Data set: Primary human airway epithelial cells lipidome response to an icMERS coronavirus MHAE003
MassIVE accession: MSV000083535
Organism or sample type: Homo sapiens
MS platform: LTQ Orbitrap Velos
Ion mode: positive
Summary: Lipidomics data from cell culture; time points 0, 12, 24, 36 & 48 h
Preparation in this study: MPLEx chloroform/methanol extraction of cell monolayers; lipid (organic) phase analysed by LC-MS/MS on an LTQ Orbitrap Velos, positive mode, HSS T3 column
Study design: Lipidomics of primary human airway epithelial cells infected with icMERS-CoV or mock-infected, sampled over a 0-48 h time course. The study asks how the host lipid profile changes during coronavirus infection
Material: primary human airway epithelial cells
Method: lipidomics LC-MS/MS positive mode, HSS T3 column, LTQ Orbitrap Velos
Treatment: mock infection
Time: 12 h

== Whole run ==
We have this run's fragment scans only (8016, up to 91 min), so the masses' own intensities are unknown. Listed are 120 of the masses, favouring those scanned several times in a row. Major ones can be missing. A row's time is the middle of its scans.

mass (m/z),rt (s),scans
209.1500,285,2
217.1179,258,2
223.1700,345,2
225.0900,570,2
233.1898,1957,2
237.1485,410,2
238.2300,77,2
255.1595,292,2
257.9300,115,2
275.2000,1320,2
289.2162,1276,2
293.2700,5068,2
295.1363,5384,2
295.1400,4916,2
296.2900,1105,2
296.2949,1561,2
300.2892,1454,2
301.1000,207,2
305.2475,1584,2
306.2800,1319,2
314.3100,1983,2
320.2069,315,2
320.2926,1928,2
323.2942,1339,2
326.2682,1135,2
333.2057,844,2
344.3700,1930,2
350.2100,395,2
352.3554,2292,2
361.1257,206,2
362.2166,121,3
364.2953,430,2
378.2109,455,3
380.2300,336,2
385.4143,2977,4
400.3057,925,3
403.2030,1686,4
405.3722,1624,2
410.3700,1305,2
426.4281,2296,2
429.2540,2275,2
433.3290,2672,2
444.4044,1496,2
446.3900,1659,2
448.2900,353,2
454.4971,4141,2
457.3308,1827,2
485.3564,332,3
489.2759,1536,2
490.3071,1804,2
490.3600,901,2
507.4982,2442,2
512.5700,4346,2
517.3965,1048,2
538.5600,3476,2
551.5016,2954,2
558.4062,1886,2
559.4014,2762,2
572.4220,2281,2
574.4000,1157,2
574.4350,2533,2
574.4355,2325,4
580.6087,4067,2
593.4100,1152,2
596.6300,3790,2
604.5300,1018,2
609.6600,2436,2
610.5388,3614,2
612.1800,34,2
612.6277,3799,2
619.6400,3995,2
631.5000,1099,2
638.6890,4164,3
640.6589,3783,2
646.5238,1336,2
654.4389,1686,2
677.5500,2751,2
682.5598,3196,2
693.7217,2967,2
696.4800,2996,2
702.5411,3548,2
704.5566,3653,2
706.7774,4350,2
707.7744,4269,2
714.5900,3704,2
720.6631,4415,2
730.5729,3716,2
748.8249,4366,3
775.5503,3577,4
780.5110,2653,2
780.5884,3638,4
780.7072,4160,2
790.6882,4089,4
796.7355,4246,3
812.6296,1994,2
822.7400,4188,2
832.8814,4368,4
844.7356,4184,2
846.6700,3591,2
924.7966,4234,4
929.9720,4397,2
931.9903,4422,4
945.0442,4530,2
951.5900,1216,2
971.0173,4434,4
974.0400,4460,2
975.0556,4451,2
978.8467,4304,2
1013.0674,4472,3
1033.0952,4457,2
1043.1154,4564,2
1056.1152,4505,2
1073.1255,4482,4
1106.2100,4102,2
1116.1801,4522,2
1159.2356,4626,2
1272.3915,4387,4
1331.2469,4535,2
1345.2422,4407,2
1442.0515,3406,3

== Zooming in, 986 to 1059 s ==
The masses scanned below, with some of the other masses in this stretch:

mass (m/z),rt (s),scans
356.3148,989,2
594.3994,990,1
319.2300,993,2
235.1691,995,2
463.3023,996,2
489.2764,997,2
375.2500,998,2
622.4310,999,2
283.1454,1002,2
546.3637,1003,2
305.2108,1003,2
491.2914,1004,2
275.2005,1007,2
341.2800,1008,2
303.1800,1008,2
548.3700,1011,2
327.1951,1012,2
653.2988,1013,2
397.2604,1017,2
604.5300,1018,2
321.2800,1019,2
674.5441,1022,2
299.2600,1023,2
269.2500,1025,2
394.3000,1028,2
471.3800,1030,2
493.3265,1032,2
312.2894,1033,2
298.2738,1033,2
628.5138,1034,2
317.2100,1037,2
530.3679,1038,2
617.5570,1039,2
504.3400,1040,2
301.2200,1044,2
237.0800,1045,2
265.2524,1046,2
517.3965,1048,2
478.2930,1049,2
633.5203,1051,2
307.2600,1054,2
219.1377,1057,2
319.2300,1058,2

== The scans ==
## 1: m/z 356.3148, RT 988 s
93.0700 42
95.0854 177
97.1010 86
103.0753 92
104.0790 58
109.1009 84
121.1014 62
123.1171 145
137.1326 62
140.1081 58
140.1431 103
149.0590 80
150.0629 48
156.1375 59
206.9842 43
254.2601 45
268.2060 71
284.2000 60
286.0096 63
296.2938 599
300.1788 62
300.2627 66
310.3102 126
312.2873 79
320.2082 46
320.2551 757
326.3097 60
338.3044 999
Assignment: Ion C21H42NO3+, likely [M+H]+ of C21H41NO3; structure open.
Peak formulas, by exact mass:
- 93.0700 C7H9+
- 95.0854 C7H11+
- 97.1010 C7H13+
- 103.0753 C5H11O2+
- 109.1009 C8H13+
- 121.1014 C9H13+
- 123.1171 C9H15+
- 137.1326 C10H17+
- 140.1431 C9H18N+
- 156.1375 C9H18NO+
- 296.2938 C19H38NO+ (loss of C2H4O2)
- 310.3102 C20H40NO+ (loss of CH2O2)
- 338.3044 C21H40NO2+ (loss of H2O)

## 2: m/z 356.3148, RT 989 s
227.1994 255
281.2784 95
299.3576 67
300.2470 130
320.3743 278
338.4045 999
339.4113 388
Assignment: Tentative composition C21H42NO3+. Some main peaks are unassigned, so the spectrum may be mixed.

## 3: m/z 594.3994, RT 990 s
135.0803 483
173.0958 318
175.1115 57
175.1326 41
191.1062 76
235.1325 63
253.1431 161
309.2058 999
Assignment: Ion C33H56NO8+, likely [M+NH4]+ of C33H52O8; structure open. Class: Benzene and substituted derivatives.
Possible structures for C33H52O8 [M+NH4]+ (probability):
- CCCCOCCOCC(O)COc1ccc(C(C)(C)c2ccc(OCC(O)COCCOCCCC)cc2)cc1 (in silico) 0.21
- not listed 0.79
Peak formulas, by exact mass:
- 135.0803 C9H11O+
- 173.0958 C12H13O+
- 175.1115 C12H15O+
- 175.1326 C9H19O3+
- 191.1062 C12H15O2+
- 235.1325 C14H19O3+
- 253.1431 C14H21O4+
- 309.2058 C18H29O4+

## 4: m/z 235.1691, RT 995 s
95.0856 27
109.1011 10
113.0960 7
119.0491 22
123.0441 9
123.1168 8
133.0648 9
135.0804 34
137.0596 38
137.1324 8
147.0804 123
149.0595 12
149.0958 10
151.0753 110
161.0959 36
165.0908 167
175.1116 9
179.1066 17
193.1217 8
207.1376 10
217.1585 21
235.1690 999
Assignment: Ion C15H23O2+, likely [M+H]+ of C15H22O2; structure open. Class: Organooxygen compounds.
Peak formulas, by exact mass:
- 95.0856 C7H11+ (loss of C8H12O2)
- 109.1011 C8H13+ (loss of C7H10O2)
- 113.0960 C7H13O+ (loss of C8H10O)
- 119.0491 C8H7O+ (loss of C7H16O)
- 123.0441 C7H7O2+ (loss of C8H16)
- 123.1168 C9H15+ (loss of C6H8O2)
- 133.0648 C9H9O+ (loss of C6H14O)
- 135.0804 C9H11O+ (loss of C6H12O)
- 137.0596 C8H9O2+ (loss of C7H14)
- 137.1324 C10H17+ (loss of C5H6O2)
- 147.0804 C10H11O+ (loss of C5H12O)
- 149.0595 C9H9O2+ (loss of C6H14)
- 149.0958 C10H13O+ (loss of C5H10O)
- 151.0753 C9H11O2+ (loss of C6H12)
- 161.0959 C11H13O+ (loss of C4H10O)
- 165.0908 C10H13O2+ (loss of C5H10)
- 175.1116 C12H15O+ (loss of C3H8O)
- 179.1066 C11H15O2+ (loss of C4H8)
- 193.1217 C12H17O2+ (loss of C3H6)
- 207.1376 C13H19O2+ (loss of C2H4)
- 217.1585 C15H21O+ (loss of H2O)
- 235.1690 C15H23O2+ precursor

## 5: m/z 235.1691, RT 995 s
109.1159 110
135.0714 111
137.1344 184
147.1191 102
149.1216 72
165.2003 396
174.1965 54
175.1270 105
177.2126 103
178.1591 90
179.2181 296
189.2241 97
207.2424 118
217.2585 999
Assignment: The ion is C15H23O2+. A better scan would help confirm this. Some main peaks are unassigned, so the spectrum may be mixed.

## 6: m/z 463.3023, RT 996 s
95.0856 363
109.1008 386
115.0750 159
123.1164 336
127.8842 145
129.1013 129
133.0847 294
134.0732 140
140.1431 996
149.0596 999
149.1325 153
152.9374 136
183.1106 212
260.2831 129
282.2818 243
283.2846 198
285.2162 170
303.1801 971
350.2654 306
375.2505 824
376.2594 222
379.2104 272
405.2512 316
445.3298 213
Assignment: By mass alone: 149.1325 C11H17+, 140.1431 C9H18N+, 123.1164 C9H15+, 109.1008 C8H13+, 95.0856 C7H11+.

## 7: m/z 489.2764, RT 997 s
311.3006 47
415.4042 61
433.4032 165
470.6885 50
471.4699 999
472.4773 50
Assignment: Tentative composition C27H41N2O4S+. Some main peaks are unassigned, so the spectrum may be mixed.

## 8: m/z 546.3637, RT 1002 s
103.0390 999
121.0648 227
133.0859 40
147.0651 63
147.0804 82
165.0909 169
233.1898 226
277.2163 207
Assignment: Ion C28H52NO9+, likely [M+NH4]+ of C28H48O9; structure open. Class: Benzene and substituted derivatives.
Possible structures for C28H48O9 [M+NH4]+ (probability):
- CC(C)(C)CC(C)(C)c1ccc(OCCOCCOCCOCCOCCOCCOCC(=O)O)cc1 (in silico) 0.21
- not listed 0.79
Peak formulas, by exact mass:
- 103.0390 C4H7O3+
- 121.0648 C8H9O+
- 133.0859 C6H13O3+
- 147.0651 C6H11O4+
- 147.0804 C10H11O+
- 165.0909 C10H13O2+
- 233.1898 C16H25O+
- 277.2163 C18H29O2+

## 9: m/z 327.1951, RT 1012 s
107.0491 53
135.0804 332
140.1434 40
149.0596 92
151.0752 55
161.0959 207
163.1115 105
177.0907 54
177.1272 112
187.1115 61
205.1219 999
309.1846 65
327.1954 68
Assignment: The ion is C21H27O3+.
Peak formulas, by exact mass:
- 107.0491 C7H7O+
- 135.0804 C9H11O+ (loss of C12H16O2)
- 149.0596 C9H9O2+ (loss of C12H18O)
- 151.0752 C9H11O2+ (loss of C12H16O)
- 161.0959 C11H13O+ (loss of C10H14O2)
- 163.1115 C11H15O+ (loss of C10H12O2)
- 177.0907 C11H13O2+ (loss of C10H14O)
- 177.1272 C12H17O+ (loss of C9H10O2)
- 187.1115 C13H15O+ (loss of C8H12O2)
- 205.1219 C13H17O2+ (loss of C8H10O)
- 309.1846 C21H25O2+ (loss of H2O)
- 327.1954 C21H27O3+ precursor

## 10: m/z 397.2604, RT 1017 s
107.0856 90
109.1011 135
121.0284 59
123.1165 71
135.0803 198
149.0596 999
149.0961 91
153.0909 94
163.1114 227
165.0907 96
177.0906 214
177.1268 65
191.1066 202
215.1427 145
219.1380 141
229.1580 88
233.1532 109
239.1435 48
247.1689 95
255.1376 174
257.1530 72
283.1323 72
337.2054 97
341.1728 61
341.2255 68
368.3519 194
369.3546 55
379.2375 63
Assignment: By mass alone: 123.1165 C9H15+, 109.1011 C8H13+, 107.0856 C8H11+.

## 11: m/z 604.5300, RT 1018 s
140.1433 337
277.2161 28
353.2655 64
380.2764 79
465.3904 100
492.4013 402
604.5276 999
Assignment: Tentative formulas, best first: C38H70NO4+ 0.70. Assuming C38H70NO4+: assigned product ions: 492.4013 C30H54NO4+, 465.3904 C29H53O4+, 277.2161 C18H29O2+.

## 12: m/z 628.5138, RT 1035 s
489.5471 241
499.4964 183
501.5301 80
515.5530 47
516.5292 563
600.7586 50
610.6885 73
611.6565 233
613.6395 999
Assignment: Reads as inorganic or metal-containing ion. A better scan would help confirm this.

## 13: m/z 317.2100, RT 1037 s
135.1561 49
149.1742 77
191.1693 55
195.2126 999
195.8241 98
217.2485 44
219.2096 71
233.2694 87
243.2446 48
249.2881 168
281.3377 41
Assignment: Tentative composition C20H29O3+.

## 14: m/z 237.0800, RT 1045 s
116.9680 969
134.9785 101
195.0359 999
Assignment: Reads as inorganic or metal-containing ion.

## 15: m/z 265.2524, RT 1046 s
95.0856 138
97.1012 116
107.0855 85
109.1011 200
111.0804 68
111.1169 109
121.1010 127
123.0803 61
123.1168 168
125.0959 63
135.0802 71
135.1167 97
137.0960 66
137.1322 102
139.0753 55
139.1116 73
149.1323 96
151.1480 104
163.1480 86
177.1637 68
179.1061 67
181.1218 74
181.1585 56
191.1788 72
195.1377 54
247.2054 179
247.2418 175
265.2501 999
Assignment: Losses from the precursor: H2O to 247.2418. By mass alone: 163.1480 C12H19+, 151.1480 C11H19+, 149.1323 C11H17+, 137.1322 C10H17+, 135.1167 C10H15+, 123.1168 C9H15+, 121.1010 C9H13+, 111.1169 C8H15+, 109.1011 C8H13+, 107.0855 C8H11+, 97.1012 C7H13+, 95.0856 C7H11+.

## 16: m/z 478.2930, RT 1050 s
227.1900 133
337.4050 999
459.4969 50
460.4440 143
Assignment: Tentative composition C23H45NO7P+. A better scan would help confirm this. Some main peaks are unassigned, so the spectrum may be mixed.

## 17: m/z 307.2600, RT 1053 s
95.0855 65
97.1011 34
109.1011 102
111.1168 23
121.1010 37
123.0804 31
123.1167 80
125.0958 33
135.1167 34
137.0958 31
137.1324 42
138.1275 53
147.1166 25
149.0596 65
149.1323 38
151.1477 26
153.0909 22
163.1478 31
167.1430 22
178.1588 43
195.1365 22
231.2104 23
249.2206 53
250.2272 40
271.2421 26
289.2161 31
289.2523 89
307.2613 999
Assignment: The ion is C20H35O2+.
Peak formulas, by exact mass:
- 95.0855 C7H11+
- 97.1011 C7H13+
- 109.1011 C8H13+ (loss of C12H22O2)
- 111.1168 C8H15+ (loss of C12H20O2)
- 121.1010 C9H13+ (loss of C11H22O2)
- 123.0804 C8H11O+ (loss of C12H24O)
- 123.1167 C9H15+ (loss of C11H20O2)
- 125.0958 C8H13O+ (loss of C12H22O)
- 135.1167 C10H15+ (loss of C10H20O2)
- 137.0958 C9H13O+ (loss of C11H22O)
- 137.1324 C10H17+ (loss of C10H18O2)
- 147.1166 C11H15+ (loss of C9H20O2)
- 149.1323 C11H17+ (loss of C9H18O2)
- 151.1477 C11H19+ (loss of C9H16O2)
- 153.0909 C9H13O2+ (loss of C11H22)
- 163.1478 C12H19+ (loss of C8H16O2)
- 167.1430 C11H19O+ (loss of C9H16O)
- 195.1365 C12H19O2+ (loss of C8H16)
- 231.2104 C17H27+ (loss of C3H8O2)
- 249.2206 C17H29O+ (loss of C3H6O)
- 271.2421 C20H31+ (loss of 2 H2O)
- 289.2523 C20H33O+ (loss of H2O)
- 307.2613 C20H35O2+ precursor

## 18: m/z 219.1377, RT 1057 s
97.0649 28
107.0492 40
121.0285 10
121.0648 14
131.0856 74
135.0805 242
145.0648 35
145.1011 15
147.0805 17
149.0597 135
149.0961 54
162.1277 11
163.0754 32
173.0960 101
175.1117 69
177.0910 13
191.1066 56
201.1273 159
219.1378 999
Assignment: The ion is C14H19O2+.
Peak formulas, by exact mass:
- 97.0649 C6H9O+ (loss of C8H10O)
- 107.0492 C7H7O+ (loss of C7H12O)
- 121.0285 C7H5O2+ (loss of C7H14)
- 121.0648 C8H9O+ (loss of C6H10O)
- 131.0856 C10H11+ (loss of C4H8O2)
- 135.0805 C9H11O+ (loss of C5H8O)
- 145.0648 C10H9O+ (loss of C4H10O)
- 145.1011 C11H13+ (loss of C3H6O2)
- 147.0805 C10H11O+ (loss of C4H8O)
- 149.0597 C9H9O2+ (loss of C5H10)
- 149.0961 C10H13O+ (loss of C4H6O)
- 163.0754 C10H11O2+ (loss of C4H8)
- 173.0960 C12H13O+ (loss of C2H6O)
- 175.1117 C12H15O+ (loss of C2H4O)
- 177.0910 C11H13O2+ (loss of C3H6)
- 191.1066 C12H15O2+ (loss of C2H4)
- 201.1273 C14H17O+ (loss of H2O)
- 219.1378 C14H19O2+ precursor

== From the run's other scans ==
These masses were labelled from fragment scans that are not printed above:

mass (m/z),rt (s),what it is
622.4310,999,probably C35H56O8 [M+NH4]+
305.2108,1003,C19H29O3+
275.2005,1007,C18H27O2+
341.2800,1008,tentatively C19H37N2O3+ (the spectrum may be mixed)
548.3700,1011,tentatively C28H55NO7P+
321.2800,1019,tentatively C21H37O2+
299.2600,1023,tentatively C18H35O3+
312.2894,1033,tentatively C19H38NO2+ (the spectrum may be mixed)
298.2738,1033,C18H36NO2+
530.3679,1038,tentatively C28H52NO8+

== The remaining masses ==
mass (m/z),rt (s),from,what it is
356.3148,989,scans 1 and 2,probably C21H41NO3 [M+H]+
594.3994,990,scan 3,probably C33H52O8 [M+NH4]+
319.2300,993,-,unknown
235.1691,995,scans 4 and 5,probably C15H22O2 [M+H]+
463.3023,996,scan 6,unknown
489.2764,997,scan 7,tentatively C27H41N2O4S+ (the spectrum may be mixed)
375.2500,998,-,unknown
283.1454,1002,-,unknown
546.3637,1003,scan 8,"probably C28H48O9 [M+NH4]+, in a PEG-type series, so probably a contaminant"
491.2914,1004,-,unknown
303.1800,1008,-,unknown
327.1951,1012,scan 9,C21H27O3+
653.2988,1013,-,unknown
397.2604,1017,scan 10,unknown
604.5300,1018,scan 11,unknown
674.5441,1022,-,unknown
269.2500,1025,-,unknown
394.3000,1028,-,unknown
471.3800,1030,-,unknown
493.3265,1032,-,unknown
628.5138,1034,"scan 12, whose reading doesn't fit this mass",unknown
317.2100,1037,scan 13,tentatively C20H29O3+
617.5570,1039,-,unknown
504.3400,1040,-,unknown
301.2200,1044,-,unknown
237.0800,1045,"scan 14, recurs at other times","probably an inorganic or metal-containing ion (perhaps background, or a peak's tail)"
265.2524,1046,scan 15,unknown
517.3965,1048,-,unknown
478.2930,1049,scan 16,tentatively C23H45NO7P+ (the spectrum may be mixed)
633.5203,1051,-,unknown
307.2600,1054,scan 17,C20H35O2+
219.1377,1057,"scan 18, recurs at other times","C14H19O2+ (perhaps background, or a peak's tail)"
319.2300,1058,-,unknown